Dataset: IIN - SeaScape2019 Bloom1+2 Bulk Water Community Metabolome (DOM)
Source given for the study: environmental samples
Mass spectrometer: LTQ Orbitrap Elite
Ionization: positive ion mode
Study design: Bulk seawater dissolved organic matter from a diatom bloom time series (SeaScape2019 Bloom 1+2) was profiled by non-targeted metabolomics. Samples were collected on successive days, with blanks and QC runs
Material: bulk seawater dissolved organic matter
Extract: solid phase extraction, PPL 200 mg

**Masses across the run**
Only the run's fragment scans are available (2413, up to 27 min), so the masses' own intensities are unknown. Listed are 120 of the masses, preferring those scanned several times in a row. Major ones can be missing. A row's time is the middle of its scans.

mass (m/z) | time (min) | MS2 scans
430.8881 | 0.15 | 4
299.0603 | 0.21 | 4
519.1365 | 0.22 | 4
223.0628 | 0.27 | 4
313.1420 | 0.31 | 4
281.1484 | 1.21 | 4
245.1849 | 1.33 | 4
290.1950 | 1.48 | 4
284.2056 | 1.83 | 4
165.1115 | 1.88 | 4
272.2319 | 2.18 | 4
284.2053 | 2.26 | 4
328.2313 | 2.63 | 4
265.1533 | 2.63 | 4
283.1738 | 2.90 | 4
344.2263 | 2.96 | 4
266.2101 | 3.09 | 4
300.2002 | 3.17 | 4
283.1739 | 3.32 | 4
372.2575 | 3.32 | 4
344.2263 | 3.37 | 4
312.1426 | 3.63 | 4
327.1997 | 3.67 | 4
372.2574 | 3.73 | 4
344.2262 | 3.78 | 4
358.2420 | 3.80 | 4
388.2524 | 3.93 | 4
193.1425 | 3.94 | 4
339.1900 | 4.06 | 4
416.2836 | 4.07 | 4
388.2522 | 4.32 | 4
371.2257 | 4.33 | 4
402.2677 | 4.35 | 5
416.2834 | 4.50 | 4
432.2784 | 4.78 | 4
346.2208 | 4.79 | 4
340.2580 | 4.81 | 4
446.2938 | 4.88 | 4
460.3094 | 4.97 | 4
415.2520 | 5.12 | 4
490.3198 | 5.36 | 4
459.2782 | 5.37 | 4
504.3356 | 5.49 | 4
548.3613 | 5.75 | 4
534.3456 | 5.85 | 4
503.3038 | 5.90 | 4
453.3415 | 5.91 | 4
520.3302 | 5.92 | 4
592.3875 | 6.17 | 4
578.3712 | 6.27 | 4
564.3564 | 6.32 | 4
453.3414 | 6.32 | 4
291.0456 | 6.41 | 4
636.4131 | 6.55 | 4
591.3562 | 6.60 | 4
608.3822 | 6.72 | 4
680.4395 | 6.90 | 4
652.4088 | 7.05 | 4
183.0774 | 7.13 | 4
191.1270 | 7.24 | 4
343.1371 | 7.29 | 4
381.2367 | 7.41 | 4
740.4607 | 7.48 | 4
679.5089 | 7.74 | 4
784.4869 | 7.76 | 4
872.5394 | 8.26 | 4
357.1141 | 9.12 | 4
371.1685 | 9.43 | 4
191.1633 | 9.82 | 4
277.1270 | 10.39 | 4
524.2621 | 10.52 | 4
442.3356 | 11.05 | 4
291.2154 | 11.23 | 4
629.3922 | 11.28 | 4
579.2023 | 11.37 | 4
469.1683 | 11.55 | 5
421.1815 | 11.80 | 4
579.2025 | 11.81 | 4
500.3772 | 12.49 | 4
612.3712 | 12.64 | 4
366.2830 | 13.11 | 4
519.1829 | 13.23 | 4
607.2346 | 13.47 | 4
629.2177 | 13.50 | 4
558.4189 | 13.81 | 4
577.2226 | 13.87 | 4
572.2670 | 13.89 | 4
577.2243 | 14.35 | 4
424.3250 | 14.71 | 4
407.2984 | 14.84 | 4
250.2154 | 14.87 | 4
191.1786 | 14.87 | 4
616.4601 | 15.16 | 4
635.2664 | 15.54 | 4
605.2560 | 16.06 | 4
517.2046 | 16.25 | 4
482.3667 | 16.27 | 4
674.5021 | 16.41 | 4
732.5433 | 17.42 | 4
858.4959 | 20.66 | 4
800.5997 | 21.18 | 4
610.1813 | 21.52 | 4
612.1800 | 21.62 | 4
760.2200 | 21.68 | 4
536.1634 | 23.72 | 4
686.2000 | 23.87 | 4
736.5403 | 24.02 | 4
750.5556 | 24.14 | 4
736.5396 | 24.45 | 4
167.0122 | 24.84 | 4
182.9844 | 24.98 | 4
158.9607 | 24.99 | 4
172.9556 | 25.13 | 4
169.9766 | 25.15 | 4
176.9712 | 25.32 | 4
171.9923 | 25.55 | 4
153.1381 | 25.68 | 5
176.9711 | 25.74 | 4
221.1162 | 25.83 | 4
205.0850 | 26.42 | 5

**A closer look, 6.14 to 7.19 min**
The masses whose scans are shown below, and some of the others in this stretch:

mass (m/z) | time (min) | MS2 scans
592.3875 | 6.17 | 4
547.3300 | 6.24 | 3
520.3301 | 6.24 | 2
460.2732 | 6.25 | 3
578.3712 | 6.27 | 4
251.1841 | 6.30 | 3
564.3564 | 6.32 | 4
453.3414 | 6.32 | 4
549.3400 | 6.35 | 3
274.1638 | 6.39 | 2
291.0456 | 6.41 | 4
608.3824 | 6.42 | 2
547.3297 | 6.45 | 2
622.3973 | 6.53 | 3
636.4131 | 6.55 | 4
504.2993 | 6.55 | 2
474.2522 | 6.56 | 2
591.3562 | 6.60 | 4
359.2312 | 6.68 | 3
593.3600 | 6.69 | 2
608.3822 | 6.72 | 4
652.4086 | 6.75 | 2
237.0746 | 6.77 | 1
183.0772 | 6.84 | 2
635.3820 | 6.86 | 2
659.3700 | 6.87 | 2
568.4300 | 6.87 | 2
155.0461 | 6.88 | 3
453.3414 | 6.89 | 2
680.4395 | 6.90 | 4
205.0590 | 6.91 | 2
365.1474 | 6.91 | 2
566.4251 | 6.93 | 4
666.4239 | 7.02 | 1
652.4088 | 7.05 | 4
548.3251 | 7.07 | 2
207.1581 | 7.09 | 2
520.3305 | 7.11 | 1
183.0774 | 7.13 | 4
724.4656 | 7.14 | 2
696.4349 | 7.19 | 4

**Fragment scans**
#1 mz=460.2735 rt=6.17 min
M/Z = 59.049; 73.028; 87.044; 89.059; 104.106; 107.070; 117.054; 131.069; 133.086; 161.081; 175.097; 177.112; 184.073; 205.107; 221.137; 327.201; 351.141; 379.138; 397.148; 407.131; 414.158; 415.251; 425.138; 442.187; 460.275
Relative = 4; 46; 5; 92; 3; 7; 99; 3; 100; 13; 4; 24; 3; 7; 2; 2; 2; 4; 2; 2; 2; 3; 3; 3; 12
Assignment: [M+NH4]+ of C19H38O11, probably COC(=O)COCCOCCOCCOCCOCCOCCOCCOCCO.
Structure candidates for C19H38O11 [M+NH4]+, most likely first:
COC(=O)COCCOCCOCCOCCOCCOCCOCCOCCO: 71%
O=C(O)CCOCCOCCOCCOCCOCCOCCOCCOCCO: 5%
something else: 24%
Peaks:
73.028 C3H5O2+
87.044 C4H7O2+
89.059 C4H9O2+ (*CCOCCO)
107.070 C4H11O3+
117.054 C5H9O3+
133.086 C6H13O3+ (*CCOCCOCCO)
161.081 C7H13O4+
177.112 C8H17O4+ (*CCOCCOCCOCCO)
205.107 C9H17O5+
460.275 precursor

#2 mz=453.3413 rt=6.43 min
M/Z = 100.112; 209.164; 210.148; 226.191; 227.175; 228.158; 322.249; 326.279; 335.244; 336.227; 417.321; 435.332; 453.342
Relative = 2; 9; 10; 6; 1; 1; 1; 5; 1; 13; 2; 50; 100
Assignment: Tentatively O=C1CCCCC(=O)NCCCCCCNC(=O)CCCCC(=O)NCCCCCCN1 (C24H44N4O4, [M+H]+).
Structure candidates for C24H44N4O4 [M+H]+, most likely first:
O=C1CCCCC(=O)NCCCCCCNC(=O)CCCCC(=O)NCCCCCCN1: 64%
O=C1CCCCCNC(=O)CCCCCNC(=O)CCCCCNC(=O)CCCCCN1: 8%
something else: 28%
Peaks:
100.112 C6H14N+
209.164 C12H21N2O+
210.148 C12H20NO2+
226.191 C12H24N3O+
326.279 C18H36N3O2+
336.227 C18H30N3O3+
435.332 C24H43N4O3+ (H2O lost)
453.342 precursor

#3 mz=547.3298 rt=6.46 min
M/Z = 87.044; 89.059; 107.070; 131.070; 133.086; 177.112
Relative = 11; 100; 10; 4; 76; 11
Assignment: [M+H]+ of C24H50O13, probably dodecaethylene glycol, OCCOCCOCCOCCOCCOCCOCCOCCOCCOCCOCCOCCO.
Structure candidates for C24H50O13 [M+H]+, most likely first:
dodecaethylene glycol, OCCOCCOCCOCCOCCOCCOCCOCCOCCOCCOCCOCCO: 84%
something else: 16%
Peaks:
87.044 C4H7O2+
89.059 C4H9O2+ (*CCOCCO)
107.070 C4H11O3+ (*OCCOCCO)
131.070 C6H11O3+
133.086 C6H13O3+ (*CCOCCOCCO)
177.112 C8H17O4+ (*CCOCCOCCOCCO)

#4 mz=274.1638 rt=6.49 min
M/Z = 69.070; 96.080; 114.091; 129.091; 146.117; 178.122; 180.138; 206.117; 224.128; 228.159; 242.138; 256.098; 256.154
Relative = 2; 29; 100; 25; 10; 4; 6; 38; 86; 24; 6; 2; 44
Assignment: Tentatively 6-[(6-methoxy-6-oxohexyl)amino]-6-oxohexanoic acid, COC(=O)CCCCCNC(=O)CCCCC(=O)O (C13H23NO5, [M+H]+).
Structure candidates for C13H23NO5 [M+H]+, most likely first:
6-[(6-methoxy-6-oxohexyl)amino]-6-oxohexanoic acid, COC(=O)CCCCCNC(=O)CCCCC(=O)O: 67%
something else: 33%
Peaks:
96.080 C6H10N+
114.091 C6H12NO+
129.091 C7H13O2+
146.117 C7H16NO2+
178.122 C11H16NO+
180.138 C11H18NO+ (C2H6O4 lost)
206.117 C12H16NO2+
224.128 C12H18NO3+
228.159 C12H22NO3+ (CH2O2 lost)
242.138 C12H20NO4+ (CH4O lost)
256.154 C13H22NO4+ (H2O lost)

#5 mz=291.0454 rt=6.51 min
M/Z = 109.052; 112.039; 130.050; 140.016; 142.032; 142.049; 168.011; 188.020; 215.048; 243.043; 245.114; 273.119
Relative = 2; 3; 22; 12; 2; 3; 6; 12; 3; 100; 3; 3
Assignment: Ion C10H15N2O4S2+, likely [M+H]+ of C10H14N2O4S2; structure open.
Peaks:
130.050 C5H8NO3+
140.016 C6H6NOS+
168.011 C7H6NO2S+
188.020 C7H10NOS2+
243.043 C9H11N2O4S+ (CH4S lost)

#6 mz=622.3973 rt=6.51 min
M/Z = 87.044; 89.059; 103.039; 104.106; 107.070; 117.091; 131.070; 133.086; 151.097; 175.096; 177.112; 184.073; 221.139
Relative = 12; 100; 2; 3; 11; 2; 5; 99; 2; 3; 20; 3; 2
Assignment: Ion C27H60NO14+, likely [M+NH4]+ of C27H56O14; structure open.
Structure candidates for C27H56O14 [M+NH4]+, most likely first:
COCCOCCOCCOCCOCCOCCOCCOCCOCCOCCOCCOCCOCCO: 24%
OCCOCCOCCOCCOCCOCCOCCCOCCOCCOCCOCCOCCOCCO (in silico): 4%
CC(COCCOCCOCCOCCOCCOCCO)OCCOCCOCCOCCOCCOCCO (in silico): 3%
CC(O)COCCOCCOCCOCCOCCOCCOCCOCCOCCOCCOCCOCCO (in silico): 3%
something else: 66%
Peaks:
87.044 C4H7O2+
89.059 C4H9O2+
107.070 C4H11O3+
131.070 C6H11O3+
133.086 C6H13O3+
177.112 C8H17O4+

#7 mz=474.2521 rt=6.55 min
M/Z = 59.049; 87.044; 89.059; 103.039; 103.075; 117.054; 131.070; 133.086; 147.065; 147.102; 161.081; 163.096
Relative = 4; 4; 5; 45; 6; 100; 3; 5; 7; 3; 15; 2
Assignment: [M+NH4]+ of C19H36O12, probably COC(=O)COCCOCCOCCOCCOCCOCCOCCOCC(=O)O.
Structure candidates for C19H36O12 [M+NH4]+, most likely first:
COC(=O)COCCOCCOCCOCCOCCOCCOCCOCC(=O)O: 72%
something else: 28%
Peaks:
59.049 C3H7O+
87.044 C4H7O2+
89.059 C4H9O2+
103.039 C4H7O3+
103.075 C5H11O2+
117.054 C5H9O3+ (*CCOCC(=O)OC)
133.086 C6H13O3+
147.065 C6H11O4+
161.081 C7H13O4+ (*CCOCCOCC(=O)OC)

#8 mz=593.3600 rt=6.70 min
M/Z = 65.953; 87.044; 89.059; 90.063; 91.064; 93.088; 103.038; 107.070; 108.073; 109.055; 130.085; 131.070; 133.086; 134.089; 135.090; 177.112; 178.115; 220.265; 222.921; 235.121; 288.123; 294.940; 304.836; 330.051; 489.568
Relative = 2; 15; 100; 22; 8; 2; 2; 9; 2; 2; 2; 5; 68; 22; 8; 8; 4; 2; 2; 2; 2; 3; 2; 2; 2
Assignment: Low-mass fragments fit 133.086 C6H13O3+, 131.070 C6H11O3+, 107.070 C4H11O3+, 89.059 C4H9O2+, 87.044 C4H7O2+. Possible markers: 133.086 (polyethylene glycol unit), 89.059 (polyethylene glycol unit).

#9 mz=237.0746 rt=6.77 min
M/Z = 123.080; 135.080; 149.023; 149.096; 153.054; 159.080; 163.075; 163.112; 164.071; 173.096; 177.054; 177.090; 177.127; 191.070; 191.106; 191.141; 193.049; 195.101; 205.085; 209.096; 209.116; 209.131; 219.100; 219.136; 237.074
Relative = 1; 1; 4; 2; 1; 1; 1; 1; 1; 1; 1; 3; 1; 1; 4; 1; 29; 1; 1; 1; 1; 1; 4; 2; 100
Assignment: Ranked ion formulas (unconfirmed): C12H13O5+ 0.87. Top candidate: [M+H]+ of C12H12O5. Under C12H13O5+: peaks explained: 193.049 C10H9O4+, 191.070 C11H11O3+, 163.075 C10H11O2+, 149.096 C10H13O+, 149.023 C8H5O3+.

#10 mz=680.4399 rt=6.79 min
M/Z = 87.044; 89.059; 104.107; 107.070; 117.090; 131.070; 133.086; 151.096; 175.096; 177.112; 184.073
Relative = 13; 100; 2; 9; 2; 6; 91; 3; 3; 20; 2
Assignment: Ion C30H66NO15+, likely [M+NH4]+ of C30H62O15; structure open.
Structure candidates for C30H62O15 [M+NH4]+, most likely first:
CCOCCOCCOCCOCCOCCOCCOCCOCCOCCOCCOCCOCCOCCOCCO: 43%
OCCOCCOCCOCCOCCOCCOCCCCOCCOCCOCCOCCOCCOCCOCCO: 17%
something else: 40%
Peaks:
87.044 C4H7O2+
89.059 C4H9O2+
107.070 C4H11O3+
131.070 C6H11O3+
133.086 C6H13O3+
177.112 C8H17O4+

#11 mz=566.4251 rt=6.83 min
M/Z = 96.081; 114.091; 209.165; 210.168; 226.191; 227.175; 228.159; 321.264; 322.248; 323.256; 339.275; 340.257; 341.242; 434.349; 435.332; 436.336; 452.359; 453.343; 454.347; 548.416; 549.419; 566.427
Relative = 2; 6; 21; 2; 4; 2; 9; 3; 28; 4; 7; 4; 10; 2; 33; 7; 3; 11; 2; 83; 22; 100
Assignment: Ion C30H56N5O5+, likely [M+H]+ of C30H55N5O5; structure open.
Structure candidates for C30H55N5O5 [M+H]+, most likely first:
O=C1CCCCCNC(=O)CCCCCNC(=O)CCCCCNC(=O)CCCCCNC(=O)CCCCCN1: 45%
something else: 55%
Peaks:
114.091 C6H12NO+
209.165 C12H21N2O+
226.191 C12H24N3O+
228.159 C12H22NO3+
322.248 C18H32N3O2+
339.275 C18H35N4O2+
341.242 C18H33N2O4+
435.332 C24H43N4O3+
453.343 C24H45N4O4+
548.416 C30H54N5O4+ (H2O lost)
566.427 precursor

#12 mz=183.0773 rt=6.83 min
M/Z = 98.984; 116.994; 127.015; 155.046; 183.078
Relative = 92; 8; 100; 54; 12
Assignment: Best structure, with high confidence: Triethyl phosphate, CCOP(=O)(OCC)OCC (C6H15O4P, [M+H]+).
Structure candidates for C6H15O4P [M+H]+, most likely first:
Triethyl phosphate, CCOP(=O)(OCC)OCC: 97%
something else: 3%
Peaks:
98.984 H4O4P+ (C6H12 lost)
127.015 C2H8O4P+ (C4H8 lost)
155.046 C4H12O4P+ (C2H4 lost)
183.078 precursor

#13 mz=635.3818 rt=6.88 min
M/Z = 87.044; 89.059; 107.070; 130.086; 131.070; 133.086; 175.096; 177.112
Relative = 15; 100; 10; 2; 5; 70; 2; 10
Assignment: [M+H]+ of C28H58O15, probably HO-PEG14-OH, OCCOCCOCCOCCOCCOCCOCCOCCOCCOCCOCCOCCOCCOCCO. Class: Organooxygen compounds.
Structure candidates for C28H58O15 [M+H]+, most likely first:
HO-PEG14-OH, OCCOCCOCCOCCOCCOCCOCCOCCOCCOCCOCCOCCOCCOCCO: 83%
something else: 17%
Peaks:
87.044 C4H7O2+
89.059 C4H9O2+ (*CCOCCO)
107.070 C4H11O3+ (*OCCOCCO)
131.070 C6H11O3+
133.086 C6H13O3+ (*CCOCCOCCO)
177.112 C8H17O4+ (*CCOCCOCCOCCO)

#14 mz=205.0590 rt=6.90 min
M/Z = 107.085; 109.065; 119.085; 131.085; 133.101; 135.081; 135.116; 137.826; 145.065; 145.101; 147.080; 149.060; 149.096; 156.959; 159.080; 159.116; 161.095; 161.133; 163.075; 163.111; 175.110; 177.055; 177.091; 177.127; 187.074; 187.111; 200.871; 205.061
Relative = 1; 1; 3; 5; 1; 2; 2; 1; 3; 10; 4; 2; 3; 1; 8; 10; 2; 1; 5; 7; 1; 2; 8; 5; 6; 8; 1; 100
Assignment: Elutes with scan 12, and together they fit one molecule, C6H15O4P, as [M+H]+ there and [M+Na]+ here. That would make the ion C6H15NaO4P+.

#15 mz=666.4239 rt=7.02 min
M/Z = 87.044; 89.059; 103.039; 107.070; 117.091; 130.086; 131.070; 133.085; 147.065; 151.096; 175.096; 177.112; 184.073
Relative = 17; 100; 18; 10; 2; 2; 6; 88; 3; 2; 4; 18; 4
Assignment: Ion C29H64NO15+, likely [M+NH4]+ of C29H60O15; structure open. Class: Organooxygen compounds.
Structure candidates for C29H60O15 [M+NH4]+, most likely first:
COCCOCCOCCOCCOCCOCCOCCOCCOCCOCCOCCOCCOCCOCCO: 16%
OCCOCCOCCOCCOCCOCCOCCCOCCOCCOCCOCCOCCOCCOCCO (in silico): 6%
something else: 78%
Peaks:
87.044 C4H7O2+
89.059 C4H9O2+
103.039 C4H7O3+
107.070 C4H11O3+
131.070 C6H11O3+
133.085 C6H13O3+
177.112 C8H17O4+

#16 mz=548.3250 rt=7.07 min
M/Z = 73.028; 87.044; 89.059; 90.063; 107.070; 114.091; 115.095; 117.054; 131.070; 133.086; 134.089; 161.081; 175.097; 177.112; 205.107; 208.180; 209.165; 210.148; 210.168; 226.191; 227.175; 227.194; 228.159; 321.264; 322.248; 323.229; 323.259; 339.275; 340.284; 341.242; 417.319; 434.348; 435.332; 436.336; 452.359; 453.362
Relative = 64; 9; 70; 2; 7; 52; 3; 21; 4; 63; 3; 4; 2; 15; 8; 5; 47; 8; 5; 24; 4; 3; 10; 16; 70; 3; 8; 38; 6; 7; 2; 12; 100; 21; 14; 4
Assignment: Ion formula probably C23H50NO13+.
Peaks:
73.028 C3H5O2+
87.044 C4H7O2+
89.059 C4H9O2+
107.070 C4H11O3+
117.054 C5H9O3+
131.070 C6H11O3+
133.086 C6H13O3+
161.081 C7H13O4+
177.112 C8H17O4+
205.107 C9H17O5+
210.148 C12H20NO2+
228.159 C12H22NO3+
321.264 C20H35NO2+•
340.284 C20H38NO3+

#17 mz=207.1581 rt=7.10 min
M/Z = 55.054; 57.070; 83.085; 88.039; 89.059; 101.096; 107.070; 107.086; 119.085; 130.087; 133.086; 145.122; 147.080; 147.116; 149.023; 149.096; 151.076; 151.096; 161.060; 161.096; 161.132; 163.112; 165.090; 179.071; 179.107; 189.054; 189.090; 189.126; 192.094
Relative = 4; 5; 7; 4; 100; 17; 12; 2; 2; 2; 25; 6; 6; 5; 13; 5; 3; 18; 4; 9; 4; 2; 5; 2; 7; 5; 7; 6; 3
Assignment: Tentatively Triethylene glycol monobutyl ether, CCCCOCCOCCOCCO (C10H22O4, [M+H]+).
Structure candidates for C10H22O4 [M+H]+, most likely first:
Triethylene glycol monobutyl ether, CCCCOCCOCCOCCO: 64%
something else: 36%
Peaks:
57.070 C4H9+
83.085 C6H11+
89.059 C4H9O2+
101.096 C6H13O+
107.070 C4H11O3+
133.086 C6H13O3+ (C4H10O lost)
145.122 C8H17O2+ (C2H6O2 lost)
151.096 C6H15O4+ (C4H8 lost)

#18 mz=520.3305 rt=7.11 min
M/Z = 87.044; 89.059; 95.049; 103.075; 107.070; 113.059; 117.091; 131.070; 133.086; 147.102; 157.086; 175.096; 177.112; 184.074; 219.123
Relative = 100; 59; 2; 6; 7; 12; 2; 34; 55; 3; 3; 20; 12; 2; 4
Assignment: Tentatively undecaethylene glycol, OCCOCCOCCOCCOCCOCCOCCOCCOCCOCCOCCO (C22H46O12, [M+NH4]+). Class: Organooxygen compounds.
Structure candidates for C22H46O12 [M+NH4]+, most likely first:
undecaethylene glycol, OCCOCCOCCOCCOCCOCCOCCOCCOCCOCCOCCO: 70%
something else: 30%
Peaks:
87.044 C4H7O2+
89.059 C4H9O2+
103.075 C5H11O2+
107.070 C4H11O3+
113.059 C6H9O2+
131.070 C6H11O3+
133.086 C6H13O3+
175.096 C8H15O4+
177.112 C8H17O4+

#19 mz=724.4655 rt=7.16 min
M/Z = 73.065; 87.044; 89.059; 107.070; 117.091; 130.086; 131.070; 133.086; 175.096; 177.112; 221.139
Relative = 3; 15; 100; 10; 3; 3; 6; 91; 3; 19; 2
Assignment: Ion formula probably C32H70NO16+.
Structure candidates for C32H66O16 [M+NH4]+, most likely first:
OCCOCCOCCOCCOCCOCCOCCOCCCCOCCOCCOCCOCCOCCOCCOCCO (in silico): 11%
CCOCCOCCOCCOCCOCCOCCOCCOCCOCCOCCOCCOCCOCCOCCOCCO: 4%
something else: 85%
Peaks:
87.044 C4H7O2+
89.059 C4H9O2+
107.070 C4H11O3+
131.070 C6H11O3+
133.086 C6H13O3+
177.112 C8H17O4+

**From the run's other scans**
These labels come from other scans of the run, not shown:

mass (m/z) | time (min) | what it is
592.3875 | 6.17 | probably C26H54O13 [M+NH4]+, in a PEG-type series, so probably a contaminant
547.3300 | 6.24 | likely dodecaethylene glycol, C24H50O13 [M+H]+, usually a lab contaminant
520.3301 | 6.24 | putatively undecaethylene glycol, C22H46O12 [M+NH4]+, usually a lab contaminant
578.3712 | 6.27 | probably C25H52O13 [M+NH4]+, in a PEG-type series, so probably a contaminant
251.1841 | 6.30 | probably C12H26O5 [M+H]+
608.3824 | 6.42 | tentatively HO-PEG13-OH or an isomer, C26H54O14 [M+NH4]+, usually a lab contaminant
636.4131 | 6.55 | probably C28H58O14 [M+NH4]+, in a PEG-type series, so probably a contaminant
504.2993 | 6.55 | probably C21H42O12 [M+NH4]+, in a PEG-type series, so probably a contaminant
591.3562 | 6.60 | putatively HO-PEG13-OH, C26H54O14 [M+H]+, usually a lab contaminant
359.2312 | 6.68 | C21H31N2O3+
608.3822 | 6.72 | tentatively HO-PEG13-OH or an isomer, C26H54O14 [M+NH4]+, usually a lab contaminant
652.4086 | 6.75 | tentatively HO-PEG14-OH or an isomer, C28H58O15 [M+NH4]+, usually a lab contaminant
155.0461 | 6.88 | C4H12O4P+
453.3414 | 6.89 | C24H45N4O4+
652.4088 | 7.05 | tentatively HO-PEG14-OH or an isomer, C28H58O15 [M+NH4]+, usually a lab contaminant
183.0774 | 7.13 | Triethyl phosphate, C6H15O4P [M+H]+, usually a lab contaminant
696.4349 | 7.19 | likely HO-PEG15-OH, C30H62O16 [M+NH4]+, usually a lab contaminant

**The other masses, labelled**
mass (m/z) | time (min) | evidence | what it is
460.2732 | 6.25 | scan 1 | likely COC(=O)COCCOCCOCCOCCOCCOCCOCCOCCO, C19H38O11 [M+NH4]+, usually a lab contaminant
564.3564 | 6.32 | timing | probably [M+NH4]+ of the molecule that gives 547.3300 (likely dodecaethylene glycol), usually a lab contaminant
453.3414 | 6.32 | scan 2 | tentatively O=C1CCCCC(=O)NCCCCCCNC(=O)CCCCC(=O)NCCCCCCN1, C24H44N4O4 [M+H]+, usually a lab contaminant
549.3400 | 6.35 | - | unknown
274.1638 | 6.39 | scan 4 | tentatively 6-[(6-methoxy-6-oxohexyl)amino]-6-oxohexanoic acid, C13H23NO5 [M+H]+, usually a lab contaminant
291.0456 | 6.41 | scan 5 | probably C10H14N2O4S2 [M+H]+
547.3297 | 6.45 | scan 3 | likely dodecaethylene glycol, C24H50O13 [M+H]+, usually a lab contaminant
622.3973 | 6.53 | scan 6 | probably C27H56O14 [M+NH4]+, in a PEG-type series, so probably a contaminant
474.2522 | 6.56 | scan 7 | likely COC(=O)COCCOCCOCCOCCOCCOCCOCCOCC(=O)O, C19H36O12 [M+NH4]+, usually a lab contaminant
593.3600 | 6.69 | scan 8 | unknown
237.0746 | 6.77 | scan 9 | unknown
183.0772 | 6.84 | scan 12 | Triethyl phosphate, C6H15O4P [M+H]+, usually a lab contaminant
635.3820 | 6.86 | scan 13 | likely HO-PEG14-OH, C28H58O15 [M+H]+, usually a lab contaminant
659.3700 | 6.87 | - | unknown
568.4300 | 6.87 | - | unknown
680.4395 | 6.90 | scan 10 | probably C30H62O15 [M+NH4]+, in a PEG-type series, so probably a contaminant
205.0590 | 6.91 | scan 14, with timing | probably [M+Na]+ of the molecule that gives 183.0772 (Triethyl phosphate), usually a lab contaminant
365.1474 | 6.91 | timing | probably [2M+H]+ of the molecule that gives 183.0772 (Triethyl phosphate), usually a lab contaminant
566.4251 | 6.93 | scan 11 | probably C30H55N5O5 [M+H]+
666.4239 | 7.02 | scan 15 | probably C29H60O15 [M+NH4]+, in a PEG-type series, so probably a contaminant
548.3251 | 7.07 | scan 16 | tentatively C23H50NO13+, in a PEG-type series, so probably a contaminant
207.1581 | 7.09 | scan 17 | tentatively Triethylene glycol monobutyl ether, C10H22O4 [M+H]+, usually a lab contaminant
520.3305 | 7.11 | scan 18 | tentatively undecaethylene glycol, C22H46O12 [M+NH4]+, usually a lab contaminant
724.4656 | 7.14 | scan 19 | tentatively C32H70NO16+, in a PEG-type series, so probably a contaminant

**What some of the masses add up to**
- At 6.24 min, 2 masses probably come from one molecule, likely dodecaethylene glycol (C24H50O13), usually a lab contaminant: 547.3300 [M+H]+ and 564.3564 [M+NH4]+.
- At 6.84 min, 3 masses probably come from one molecule, Triethyl phosphate (C6H15O4P), usually a lab contaminant: 183.0772 [M+H]+, 205.0590 [M+Na]+ and 365.1474 [2M+H]+.